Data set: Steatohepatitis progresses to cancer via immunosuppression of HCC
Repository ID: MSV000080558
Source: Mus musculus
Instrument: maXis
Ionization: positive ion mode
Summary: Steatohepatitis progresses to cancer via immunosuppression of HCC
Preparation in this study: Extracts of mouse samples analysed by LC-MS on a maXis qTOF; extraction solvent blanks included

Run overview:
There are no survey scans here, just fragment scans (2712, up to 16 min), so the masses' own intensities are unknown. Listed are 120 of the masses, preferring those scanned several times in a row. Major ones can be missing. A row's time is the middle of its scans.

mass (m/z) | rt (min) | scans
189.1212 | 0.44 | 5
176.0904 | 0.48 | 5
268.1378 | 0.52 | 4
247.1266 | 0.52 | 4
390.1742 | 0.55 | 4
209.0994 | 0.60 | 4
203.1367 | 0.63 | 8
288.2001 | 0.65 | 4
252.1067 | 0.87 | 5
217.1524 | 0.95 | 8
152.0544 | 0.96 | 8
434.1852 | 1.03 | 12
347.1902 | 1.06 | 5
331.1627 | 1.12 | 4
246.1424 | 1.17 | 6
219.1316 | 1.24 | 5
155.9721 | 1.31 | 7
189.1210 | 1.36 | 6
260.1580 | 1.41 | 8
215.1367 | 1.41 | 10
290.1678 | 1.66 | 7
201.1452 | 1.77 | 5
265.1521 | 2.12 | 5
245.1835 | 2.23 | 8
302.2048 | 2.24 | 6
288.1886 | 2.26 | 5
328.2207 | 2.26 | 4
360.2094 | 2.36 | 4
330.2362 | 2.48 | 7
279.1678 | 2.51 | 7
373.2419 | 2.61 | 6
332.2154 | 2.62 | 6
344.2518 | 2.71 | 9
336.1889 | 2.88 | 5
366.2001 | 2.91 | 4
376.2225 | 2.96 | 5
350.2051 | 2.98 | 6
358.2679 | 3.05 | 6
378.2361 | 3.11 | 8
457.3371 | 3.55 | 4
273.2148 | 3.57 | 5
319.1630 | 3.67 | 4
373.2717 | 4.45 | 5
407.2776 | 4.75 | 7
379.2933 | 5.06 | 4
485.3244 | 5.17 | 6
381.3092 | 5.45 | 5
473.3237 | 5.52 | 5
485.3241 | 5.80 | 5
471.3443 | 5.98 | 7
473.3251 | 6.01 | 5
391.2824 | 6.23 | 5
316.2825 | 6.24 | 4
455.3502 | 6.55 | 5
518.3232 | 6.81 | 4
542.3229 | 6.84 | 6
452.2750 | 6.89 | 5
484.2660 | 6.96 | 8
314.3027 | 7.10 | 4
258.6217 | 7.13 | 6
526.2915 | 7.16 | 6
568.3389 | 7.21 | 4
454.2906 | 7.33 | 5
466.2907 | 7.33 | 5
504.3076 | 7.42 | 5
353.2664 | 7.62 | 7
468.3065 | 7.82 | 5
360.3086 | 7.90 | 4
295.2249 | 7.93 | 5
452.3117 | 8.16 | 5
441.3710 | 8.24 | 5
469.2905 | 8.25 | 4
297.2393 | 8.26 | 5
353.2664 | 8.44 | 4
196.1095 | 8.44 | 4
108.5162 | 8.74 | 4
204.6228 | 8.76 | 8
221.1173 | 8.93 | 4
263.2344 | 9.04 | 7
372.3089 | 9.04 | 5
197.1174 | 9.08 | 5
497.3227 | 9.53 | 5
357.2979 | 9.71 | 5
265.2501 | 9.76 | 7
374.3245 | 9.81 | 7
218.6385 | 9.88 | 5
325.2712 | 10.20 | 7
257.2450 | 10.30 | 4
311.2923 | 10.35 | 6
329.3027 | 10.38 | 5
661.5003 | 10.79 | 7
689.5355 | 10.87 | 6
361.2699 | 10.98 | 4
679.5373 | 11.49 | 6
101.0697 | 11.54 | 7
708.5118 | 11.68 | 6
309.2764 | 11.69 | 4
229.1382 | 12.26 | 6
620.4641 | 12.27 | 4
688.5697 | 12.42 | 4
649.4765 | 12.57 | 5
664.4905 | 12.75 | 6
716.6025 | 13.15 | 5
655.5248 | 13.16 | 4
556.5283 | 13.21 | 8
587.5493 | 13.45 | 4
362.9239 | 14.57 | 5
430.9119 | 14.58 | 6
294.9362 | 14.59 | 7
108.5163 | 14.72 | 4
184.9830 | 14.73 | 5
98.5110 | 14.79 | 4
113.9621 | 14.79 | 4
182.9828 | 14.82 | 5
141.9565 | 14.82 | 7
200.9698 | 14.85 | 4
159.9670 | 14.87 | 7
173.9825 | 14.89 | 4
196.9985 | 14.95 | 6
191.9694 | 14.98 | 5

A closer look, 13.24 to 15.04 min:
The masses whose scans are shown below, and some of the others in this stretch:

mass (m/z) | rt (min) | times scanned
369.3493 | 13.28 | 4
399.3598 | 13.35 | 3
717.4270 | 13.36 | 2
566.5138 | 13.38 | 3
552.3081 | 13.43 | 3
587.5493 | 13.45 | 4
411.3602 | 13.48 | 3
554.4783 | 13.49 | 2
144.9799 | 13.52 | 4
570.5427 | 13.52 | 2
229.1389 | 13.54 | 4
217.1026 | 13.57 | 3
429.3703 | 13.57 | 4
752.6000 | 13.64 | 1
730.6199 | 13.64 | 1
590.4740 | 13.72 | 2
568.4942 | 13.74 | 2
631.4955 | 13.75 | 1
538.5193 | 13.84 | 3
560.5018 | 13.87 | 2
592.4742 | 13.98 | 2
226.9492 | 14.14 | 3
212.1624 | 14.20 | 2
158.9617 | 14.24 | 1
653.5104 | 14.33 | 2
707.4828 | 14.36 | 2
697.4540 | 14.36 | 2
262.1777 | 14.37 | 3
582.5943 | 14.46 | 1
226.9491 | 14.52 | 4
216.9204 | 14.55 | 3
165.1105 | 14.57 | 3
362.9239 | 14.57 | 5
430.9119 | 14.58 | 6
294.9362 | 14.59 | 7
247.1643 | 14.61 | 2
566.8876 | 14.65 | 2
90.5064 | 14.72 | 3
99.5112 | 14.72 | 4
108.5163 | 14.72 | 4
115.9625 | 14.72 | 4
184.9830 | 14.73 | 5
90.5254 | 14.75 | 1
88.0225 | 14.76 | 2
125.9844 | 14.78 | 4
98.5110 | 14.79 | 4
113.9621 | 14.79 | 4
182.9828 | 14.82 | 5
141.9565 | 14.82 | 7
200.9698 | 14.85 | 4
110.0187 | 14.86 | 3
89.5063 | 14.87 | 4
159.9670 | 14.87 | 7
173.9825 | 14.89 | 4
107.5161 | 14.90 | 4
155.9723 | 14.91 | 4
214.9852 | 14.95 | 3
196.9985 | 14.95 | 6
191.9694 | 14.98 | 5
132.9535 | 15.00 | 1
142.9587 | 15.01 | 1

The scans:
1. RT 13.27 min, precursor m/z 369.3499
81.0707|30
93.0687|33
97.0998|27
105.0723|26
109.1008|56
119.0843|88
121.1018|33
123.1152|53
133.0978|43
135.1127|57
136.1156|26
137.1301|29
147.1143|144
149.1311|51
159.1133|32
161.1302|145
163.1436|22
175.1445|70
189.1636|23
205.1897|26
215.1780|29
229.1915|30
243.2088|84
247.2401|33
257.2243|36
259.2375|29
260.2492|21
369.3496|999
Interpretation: The ion is C27H45+. Likely class: Steroids and steroid derivatives.
Peak formulas, by exact mass:
- 369.3496 precursor
- 259.2375 C19H31+
- 257.2243 C19H29+
- 247.2401 C18H31+
- 243.2088 C18H27+
- 229.1915 C17H25+
- 215.1780 C16H23+
- 189.1636 C14H21+
- 161.1302 C12H17+
- 149.1311 C11H17+
- 147.1143 C11H15+
- 137.1301 C10H17+
- 123.1152 C9H15+
- 119.0843 C9H11+
- 109.1008 C8H13+
- 97.0998 C7H13+
- 93.0687 C7H9+
- 81.0707 C6H9+

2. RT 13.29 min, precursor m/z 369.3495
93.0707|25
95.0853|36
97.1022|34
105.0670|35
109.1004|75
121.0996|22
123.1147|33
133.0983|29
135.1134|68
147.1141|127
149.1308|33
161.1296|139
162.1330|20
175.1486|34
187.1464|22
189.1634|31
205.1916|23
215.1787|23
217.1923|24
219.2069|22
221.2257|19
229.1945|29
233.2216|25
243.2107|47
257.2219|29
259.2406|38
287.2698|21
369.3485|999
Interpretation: The ion is C27H45+. Likely class: Steroids and steroid derivatives.
Peak formulas, by exact mass:
- 369.3485 precursor
- 287.2698 C21H35+ (C6H10 lost)
- 259.2406 C19H31+
- 257.2219 C19H29+
- 243.2107 C18H27+
- 229.1945 C17H25+
- 221.2257 C16H29+
- 219.2069 C16H27+
- 217.1923 C16H25+
- 215.1787 C16H23+
- 205.1916 C15H25+
- 189.1634 C14H21+
- 187.1464 C14H19+
- 161.1296 C12H17+
- 149.1308 C11H17+
- 147.1141 C11H15+
- 123.1147 C9H15+
- 121.0996 C9H13+
- 109.1004 C8H13+
- 95.0853 C7H11+

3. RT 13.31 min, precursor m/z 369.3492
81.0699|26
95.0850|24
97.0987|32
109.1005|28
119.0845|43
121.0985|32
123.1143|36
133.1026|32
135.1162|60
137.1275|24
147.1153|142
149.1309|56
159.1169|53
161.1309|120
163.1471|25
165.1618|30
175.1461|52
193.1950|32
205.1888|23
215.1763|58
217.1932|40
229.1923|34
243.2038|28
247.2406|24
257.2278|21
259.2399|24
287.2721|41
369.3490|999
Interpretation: The ion is C27H45+.
Peak formulas, by exact mass:
- 369.3490 precursor
- 287.2721 C21H35+ (C6H10 lost)
- 259.2399 C19H31+
- 247.2406 C18H31+
- 229.1923 C17H25+
- 217.1932 C16H25+
- 215.1763 C16H23+
- 193.1950 C14H25+
- 175.1461 C13H19+
- 165.1618 C12H21+
- 163.1471 C12H19+
- 161.1309 C12H17+
- 159.1169 C12H15+
- 149.1309 C11H17+
- 147.1153 C11H15+
- 135.1162 C10H15+
- 123.1143 C9H15+
- 121.0985 C9H13+
- 119.0845 C9H11+
- 109.1005 C8H13+
- 97.0987 C7H13+
- 95.0850 C7H11+
- 81.0699 C6H9+

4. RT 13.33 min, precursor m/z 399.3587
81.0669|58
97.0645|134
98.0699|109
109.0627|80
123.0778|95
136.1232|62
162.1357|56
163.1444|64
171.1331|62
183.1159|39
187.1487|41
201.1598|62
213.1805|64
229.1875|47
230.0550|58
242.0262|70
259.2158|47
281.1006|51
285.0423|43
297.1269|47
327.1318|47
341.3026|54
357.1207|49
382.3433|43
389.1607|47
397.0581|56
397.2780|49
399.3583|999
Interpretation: The ion is C28H47O+. A better scan would help confirm this.

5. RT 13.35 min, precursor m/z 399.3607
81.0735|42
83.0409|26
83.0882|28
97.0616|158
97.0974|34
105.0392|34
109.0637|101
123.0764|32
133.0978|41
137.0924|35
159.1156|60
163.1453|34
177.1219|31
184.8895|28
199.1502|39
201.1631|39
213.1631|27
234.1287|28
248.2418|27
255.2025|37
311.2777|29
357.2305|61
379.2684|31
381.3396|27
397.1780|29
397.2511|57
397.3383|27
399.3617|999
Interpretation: The ion is C28H47O+. A better scan would help confirm this.

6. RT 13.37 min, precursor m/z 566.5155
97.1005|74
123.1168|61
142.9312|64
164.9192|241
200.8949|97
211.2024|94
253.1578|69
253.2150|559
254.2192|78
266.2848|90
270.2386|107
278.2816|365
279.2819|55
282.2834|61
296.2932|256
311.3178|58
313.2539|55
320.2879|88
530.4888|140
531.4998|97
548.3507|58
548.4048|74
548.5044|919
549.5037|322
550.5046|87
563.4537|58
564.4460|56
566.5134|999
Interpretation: Ion formula probably C35H68NO4+.
Peak formulas, by exact mass:
- 566.5134 precursor
- 530.4888 C35H64NO2+ (2 H2O lost)
- 296.2932 C19H38NO+
- 278.2816 C19H36N+
- 270.2386 C16H32NO2+
- 253.2150 C16H29O2+
- 211.2024 C14H27O+
- 123.1168 C9H15+
- 97.1005 C7H13+

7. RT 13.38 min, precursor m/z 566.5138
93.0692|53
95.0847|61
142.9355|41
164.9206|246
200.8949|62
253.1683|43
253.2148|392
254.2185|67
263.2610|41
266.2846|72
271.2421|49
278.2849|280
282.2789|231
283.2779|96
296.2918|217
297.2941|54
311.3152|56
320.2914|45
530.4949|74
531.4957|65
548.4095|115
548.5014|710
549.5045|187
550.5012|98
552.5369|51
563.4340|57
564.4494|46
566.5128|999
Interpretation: A weak lead: Cer 35:2;O3, C35H67NO4, [M+H]+.
Peak formulas, by exact mass:
- 566.5128 precursor
- 548.5014 C35H66NO3+ (H2O lost)
- 320.2914 C21H38NO+
- 296.2918 C19H38NO+
- 282.2789 C18H36NO+
- 271.2421 C20H31+
- 253.2148 C16H29O2+
- 95.0847 C7H11+
- 93.0692 C7H9+

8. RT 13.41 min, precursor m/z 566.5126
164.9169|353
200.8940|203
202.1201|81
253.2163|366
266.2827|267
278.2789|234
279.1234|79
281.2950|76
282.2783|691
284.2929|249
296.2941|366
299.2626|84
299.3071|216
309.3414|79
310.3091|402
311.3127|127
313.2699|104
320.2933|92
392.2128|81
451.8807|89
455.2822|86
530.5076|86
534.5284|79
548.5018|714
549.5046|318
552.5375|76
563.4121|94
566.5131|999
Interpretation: Ion formula probably C35H68NO4+.
Peak formulas, by exact mass:
- 566.5131 precursor
- 548.5018 C35H66NO3+ (H2O lost)
- 320.2933 C21H38NO+
- 313.2699 C19H37O3+
- 310.3091 C20H40NO+
- 296.2941 C19H38NO+
- 284.2929 C18H38NO+
- 282.2783 C18H36NO+
- 278.2789 C19H36N+
- 266.2827 C18H36N+
- 253.2163 C16H29O2+
- 202.1201 C13H16NO+

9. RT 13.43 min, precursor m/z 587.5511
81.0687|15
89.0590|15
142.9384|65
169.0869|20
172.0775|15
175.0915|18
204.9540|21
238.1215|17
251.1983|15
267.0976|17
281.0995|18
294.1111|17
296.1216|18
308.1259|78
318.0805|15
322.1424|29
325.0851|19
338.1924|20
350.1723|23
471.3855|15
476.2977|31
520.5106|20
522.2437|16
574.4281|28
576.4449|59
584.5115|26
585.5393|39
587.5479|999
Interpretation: The ion is C36H72N2NaO2+. This ion alone may not settle the call.

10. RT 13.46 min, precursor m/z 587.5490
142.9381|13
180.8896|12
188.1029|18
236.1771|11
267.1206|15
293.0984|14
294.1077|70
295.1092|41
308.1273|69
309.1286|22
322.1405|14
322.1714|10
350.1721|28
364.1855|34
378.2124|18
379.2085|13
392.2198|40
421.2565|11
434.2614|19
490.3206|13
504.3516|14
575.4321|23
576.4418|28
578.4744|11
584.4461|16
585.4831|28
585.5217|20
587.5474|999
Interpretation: The ion is C36H72N2NaO2+. This ion alone may not settle the call.

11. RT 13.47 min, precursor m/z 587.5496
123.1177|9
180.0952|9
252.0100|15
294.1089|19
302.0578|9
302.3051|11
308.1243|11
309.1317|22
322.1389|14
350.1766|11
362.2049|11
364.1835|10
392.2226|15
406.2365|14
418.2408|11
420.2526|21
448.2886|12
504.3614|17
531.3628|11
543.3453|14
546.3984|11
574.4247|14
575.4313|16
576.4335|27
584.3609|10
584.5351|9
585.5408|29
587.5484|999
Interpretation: The ion is C36H72N2NaO2+. This ion alone may not settle the call.

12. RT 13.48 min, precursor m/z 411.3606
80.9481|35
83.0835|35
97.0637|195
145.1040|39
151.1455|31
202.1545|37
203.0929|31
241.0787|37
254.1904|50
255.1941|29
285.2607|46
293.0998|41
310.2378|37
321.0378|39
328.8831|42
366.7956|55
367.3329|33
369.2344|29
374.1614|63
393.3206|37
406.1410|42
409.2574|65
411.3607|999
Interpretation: Ion formula probably C29H47O+. A better scan would help confirm this.

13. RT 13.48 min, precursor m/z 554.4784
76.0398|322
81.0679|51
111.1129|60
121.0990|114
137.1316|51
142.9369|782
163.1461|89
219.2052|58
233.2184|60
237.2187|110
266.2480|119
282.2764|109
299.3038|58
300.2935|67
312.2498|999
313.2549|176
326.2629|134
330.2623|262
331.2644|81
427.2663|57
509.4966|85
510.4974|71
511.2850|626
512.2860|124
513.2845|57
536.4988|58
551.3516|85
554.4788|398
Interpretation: Tentatively CC(C)CCCCCCCCCCCC(=O)OC(CCCCCCCCCCC(C)C)CC(=O)NCC(=O)O or a related isomer (C33H63NO5, [M+H]+). Likely class: Carboxylic acids and derivatives. A better scan would help confirm this.
Peak formulas, by exact mass:
- 554.4788 precursor
- 330.2623 C18H36NO4+
- 326.2629 C19H36NO3+
- 312.2498 C18H34NO3+
- 282.2764 C18H36NO+
- 266.2480 C17H32NO+
- 237.2187 C16H29O+
- 163.1461 C12H19+
- 137.1316 C10H17+
- 121.0990 C9H13+
- 81.0679 C6H9+
- 76.0398 C2H6NO2+
Candidates for C33H63NO5 [M+H]+, with the chance of each:
- CC(C)CCCCCCCCCCCC(=O)OC(CCCCCCCCCCC(C)C)CC(=O)NCC(=O)O 0.09
- Topostin B-553, CCCCCCCCCCCCCC(CC(=O)NCC(=O)O)OC(=O)CCCCCCCCCCCC(C)C 0.05
- other 0.86

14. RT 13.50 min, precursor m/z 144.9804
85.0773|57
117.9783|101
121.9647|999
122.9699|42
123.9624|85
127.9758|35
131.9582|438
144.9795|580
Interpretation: Likely inorganic or metal-containing ion.

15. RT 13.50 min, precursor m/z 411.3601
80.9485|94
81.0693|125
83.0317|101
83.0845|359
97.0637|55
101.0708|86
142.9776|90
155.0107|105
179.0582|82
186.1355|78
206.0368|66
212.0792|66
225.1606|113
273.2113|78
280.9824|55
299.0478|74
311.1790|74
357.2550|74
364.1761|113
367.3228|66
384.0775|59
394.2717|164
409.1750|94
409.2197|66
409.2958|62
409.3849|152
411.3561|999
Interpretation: Ion formula probably C29H47O+. A better scan would help confirm this.

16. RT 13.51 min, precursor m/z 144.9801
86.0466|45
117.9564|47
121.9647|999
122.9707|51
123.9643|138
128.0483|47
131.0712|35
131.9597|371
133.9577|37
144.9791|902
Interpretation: Likely inorganic or metal-containing ion.

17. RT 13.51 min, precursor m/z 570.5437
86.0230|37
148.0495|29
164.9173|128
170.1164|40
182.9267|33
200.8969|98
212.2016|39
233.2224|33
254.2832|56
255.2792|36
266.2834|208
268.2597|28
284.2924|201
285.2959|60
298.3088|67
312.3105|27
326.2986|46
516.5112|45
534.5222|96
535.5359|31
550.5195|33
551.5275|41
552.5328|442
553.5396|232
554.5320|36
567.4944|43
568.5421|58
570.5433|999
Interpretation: Likely the lipid Cer 35:0;O3 (C35H71NO4, [M+H]+).
Peak formulas, by exact mass:
- 570.5433 precursor
- 552.5328 C35H70NO3+ (H2O lost)
- 534.5222 C35H68NO2+ (2 H2O lost)
- 516.5112 C35H66NO+ (3 H2O lost)
- 298.3088 C19H40NO+
- 284.2924 C18H38NO+
- 268.2597 C17H34NO+
- 266.2834 C18H36N+
- 254.2832 C17H36N+
- 233.2224 C17H29+
- 170.1164 C9H16NO2+
- 86.0230 C3H4NO2+

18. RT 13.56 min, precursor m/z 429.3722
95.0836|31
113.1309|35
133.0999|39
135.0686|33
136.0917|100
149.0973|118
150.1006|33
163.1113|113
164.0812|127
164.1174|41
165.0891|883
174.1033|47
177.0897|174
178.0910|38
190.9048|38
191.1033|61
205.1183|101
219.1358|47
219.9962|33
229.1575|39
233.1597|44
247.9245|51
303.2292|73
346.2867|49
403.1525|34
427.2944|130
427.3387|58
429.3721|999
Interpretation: The ion is C29H49O2+.
Peak formulas, by exact mass:
- 429.3721 precursor
- 303.2292 C20H31O2+
- 229.1575 C16H21O+
- 219.1358 C14H19O2+
- 205.1183 C13H17O2+
- 191.1033 C12H15O2+
- 177.0897 C11H13O2+
- 165.0891 C10H13O2+
- 163.1113 C11H15O+
- 133.0999 C10H13+
- 113.1309 C8H17+

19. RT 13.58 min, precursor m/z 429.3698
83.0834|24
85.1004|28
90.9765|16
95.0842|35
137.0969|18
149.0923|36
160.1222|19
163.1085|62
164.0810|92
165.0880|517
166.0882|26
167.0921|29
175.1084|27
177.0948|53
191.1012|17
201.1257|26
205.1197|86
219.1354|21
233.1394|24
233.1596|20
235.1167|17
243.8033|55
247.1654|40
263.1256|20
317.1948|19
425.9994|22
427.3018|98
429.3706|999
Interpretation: The ion is C29H49O2+.
Peak formulas, by exact mass:
- 429.3706 precursor
- 247.1654 C16H23O2+
- 219.1354 C14H19O2+
- 205.1197 C13H17O2+
- 201.1257 C14H17O+
- 175.1084 C12H15O+
- 165.0880 C10H13O2+
- 95.0842 C7H11+
- 85.1004 C6H13+
- 83.0834 C6H11+

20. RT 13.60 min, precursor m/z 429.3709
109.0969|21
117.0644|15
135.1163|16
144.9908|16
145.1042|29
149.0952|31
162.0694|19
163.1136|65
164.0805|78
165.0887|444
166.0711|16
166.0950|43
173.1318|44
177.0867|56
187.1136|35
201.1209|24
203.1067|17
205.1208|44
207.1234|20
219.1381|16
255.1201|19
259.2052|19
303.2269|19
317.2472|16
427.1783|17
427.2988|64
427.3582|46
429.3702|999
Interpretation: The ion is C29H49O2+.
Peak formulas, by exact mass:
- 429.3702 precursor
- 303.2269 C20H31O2+
- 259.2052 C18H27O+
- 205.1208 C13H17O2+
- 173.1318 C13H17+
- 165.0887 C10H13O2+
- 149.0952 C10H13O+

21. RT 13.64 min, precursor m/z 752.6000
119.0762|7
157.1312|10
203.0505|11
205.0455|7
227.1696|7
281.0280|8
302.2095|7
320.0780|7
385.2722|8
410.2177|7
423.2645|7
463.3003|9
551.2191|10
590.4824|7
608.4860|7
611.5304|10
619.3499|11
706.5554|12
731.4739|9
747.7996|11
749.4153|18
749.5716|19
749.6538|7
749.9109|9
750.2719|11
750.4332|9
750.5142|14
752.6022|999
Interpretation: Ion formula probably C42H83NNaO8+. This ion alone may not settle the call.

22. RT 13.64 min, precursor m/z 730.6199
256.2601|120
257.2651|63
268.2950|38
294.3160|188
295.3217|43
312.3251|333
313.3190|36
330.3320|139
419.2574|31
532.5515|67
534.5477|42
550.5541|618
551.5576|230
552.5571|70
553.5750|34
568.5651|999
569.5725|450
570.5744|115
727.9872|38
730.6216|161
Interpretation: Likely the lipid HexCer 36:0;O2 (C42H83NO8, [M+H]+).
Peak formulas, by exact mass:
- 568.5651 C36H74NO3+
- 550.5541 C36H72NO2+
- 330.3320 C20H44NO2+
- 312.3251 C20H42NO+
- 256.2601 C16H34NO+

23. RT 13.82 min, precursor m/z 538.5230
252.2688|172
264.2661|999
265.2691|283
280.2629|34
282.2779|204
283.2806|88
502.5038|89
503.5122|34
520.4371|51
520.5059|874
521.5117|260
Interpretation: [M+H]+ of Cer 18:1;O2/16:0, C34H67NO3; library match, given at the level the spectrum supports. (ceramide).
Peak formulas, by exact mass:
- 520.5059 C34H66NO2+ (H2O lost)
- 282.2779 C18H36NO+
- 280.2629 C18H34NO+
- 264.2661 C18H34N+
- 252.2688 C17H34N+

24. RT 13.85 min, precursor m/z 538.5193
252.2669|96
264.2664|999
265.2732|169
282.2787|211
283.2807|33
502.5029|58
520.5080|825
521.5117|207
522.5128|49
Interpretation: The fragments point to ceramide: Cer 18:1;O2/16:0, C34H67NO3, [M+H]+.
Peak formulas, by exact mass:
- 520.5080 C34H66NO2+ (H2O lost)
- 282.2787 C18H36NO+
- 264.2664 C18H34N+
- 252.2669 C17H34N+

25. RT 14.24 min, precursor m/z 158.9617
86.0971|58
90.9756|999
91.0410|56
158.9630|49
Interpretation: Likely salt cluster ion. A better scan would help confirm this.

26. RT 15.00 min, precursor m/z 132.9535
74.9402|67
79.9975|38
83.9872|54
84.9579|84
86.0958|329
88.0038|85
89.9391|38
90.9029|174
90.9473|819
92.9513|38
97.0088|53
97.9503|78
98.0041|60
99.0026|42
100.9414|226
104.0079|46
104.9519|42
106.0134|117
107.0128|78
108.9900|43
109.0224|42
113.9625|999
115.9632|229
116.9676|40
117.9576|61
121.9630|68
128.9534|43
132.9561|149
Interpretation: Likely inorganic or metal-containing ion.

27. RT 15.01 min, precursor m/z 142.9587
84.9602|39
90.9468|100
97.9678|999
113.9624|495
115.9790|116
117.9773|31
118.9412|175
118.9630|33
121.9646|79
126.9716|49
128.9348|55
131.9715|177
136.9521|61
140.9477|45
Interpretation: Likely inorganic or metal-containing ion.

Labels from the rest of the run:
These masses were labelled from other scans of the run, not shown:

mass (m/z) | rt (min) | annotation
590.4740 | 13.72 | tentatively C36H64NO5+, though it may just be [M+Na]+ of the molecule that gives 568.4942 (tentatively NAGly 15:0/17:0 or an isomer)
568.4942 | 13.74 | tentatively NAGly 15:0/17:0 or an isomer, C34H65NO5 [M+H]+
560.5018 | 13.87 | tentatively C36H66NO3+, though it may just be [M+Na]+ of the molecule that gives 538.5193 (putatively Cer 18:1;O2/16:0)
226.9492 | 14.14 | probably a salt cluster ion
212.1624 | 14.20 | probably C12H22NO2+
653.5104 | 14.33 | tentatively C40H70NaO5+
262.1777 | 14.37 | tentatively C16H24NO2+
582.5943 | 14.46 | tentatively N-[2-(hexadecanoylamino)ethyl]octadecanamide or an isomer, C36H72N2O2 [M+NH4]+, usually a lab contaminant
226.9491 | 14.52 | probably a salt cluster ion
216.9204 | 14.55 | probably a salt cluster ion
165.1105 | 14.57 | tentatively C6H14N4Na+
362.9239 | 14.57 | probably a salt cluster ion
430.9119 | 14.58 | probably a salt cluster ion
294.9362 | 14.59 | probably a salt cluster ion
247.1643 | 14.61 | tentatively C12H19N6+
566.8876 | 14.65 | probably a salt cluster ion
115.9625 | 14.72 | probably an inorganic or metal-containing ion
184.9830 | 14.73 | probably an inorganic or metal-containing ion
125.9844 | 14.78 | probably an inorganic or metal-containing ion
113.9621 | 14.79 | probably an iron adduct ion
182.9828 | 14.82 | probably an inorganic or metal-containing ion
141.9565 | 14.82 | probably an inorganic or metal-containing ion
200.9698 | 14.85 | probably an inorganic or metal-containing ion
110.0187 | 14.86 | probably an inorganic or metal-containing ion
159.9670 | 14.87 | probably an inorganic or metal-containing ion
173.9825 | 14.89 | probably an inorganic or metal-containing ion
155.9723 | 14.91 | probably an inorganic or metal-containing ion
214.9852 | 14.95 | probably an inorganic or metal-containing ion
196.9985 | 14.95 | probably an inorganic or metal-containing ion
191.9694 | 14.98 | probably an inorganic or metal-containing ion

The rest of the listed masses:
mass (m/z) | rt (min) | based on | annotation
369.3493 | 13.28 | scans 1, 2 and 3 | C27H45+
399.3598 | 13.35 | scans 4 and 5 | probably C28H47O+
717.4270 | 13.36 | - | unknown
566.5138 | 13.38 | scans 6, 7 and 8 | tentatively Cer 35:2;O3, C35H67NO4 [M+H]+
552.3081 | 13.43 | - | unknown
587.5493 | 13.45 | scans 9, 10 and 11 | probably C36H72N2NaO2+
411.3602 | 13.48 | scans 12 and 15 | tentatively C29H47O+
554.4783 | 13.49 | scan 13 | tentatively CC(C)CCCCCCCCCCCC(=O)OC(CCCCCCCCCCC(C)C)CC(=O)NCC(=O)O or an isomer, C33H63NO5 [M+H]+
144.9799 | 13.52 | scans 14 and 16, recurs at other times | probably an inorganic or metal-containing ion (perhaps background, or a peak's tail)
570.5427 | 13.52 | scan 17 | likely Cer 35:0;O3, C35H71NO4 [M+H]+
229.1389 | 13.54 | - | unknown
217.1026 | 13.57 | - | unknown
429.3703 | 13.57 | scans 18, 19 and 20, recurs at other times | C29H49O2+ (perhaps background, or a peak's tail)
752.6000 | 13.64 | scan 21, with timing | probably [M+Na]+ of the molecule that gives 730.6199 (likely HexCer 36:0;O2)
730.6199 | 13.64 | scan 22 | likely HexCer 36:0;O2, C42H83NO8 [M+H]+
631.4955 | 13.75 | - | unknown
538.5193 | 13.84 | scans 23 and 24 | putatively Cer 18:1;O2/16:0, C34H67NO3 [M+H]+
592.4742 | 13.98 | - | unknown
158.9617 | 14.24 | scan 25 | probably a salt cluster ion
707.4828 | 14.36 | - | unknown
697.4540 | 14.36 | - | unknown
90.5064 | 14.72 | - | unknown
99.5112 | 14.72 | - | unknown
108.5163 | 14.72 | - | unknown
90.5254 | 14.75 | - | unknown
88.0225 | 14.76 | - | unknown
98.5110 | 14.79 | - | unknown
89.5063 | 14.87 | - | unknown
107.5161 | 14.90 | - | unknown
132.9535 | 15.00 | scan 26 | probably an inorganic or metal-containing ion
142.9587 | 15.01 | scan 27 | probably an inorganic or metal-containing ion

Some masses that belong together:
- At 13.64 min, 2 masses probably come from one molecule, likely HexCer 36:0;O2 (C42H83NO8): 730.6199 [M+H]+ and 752.6000 [M+Na]+.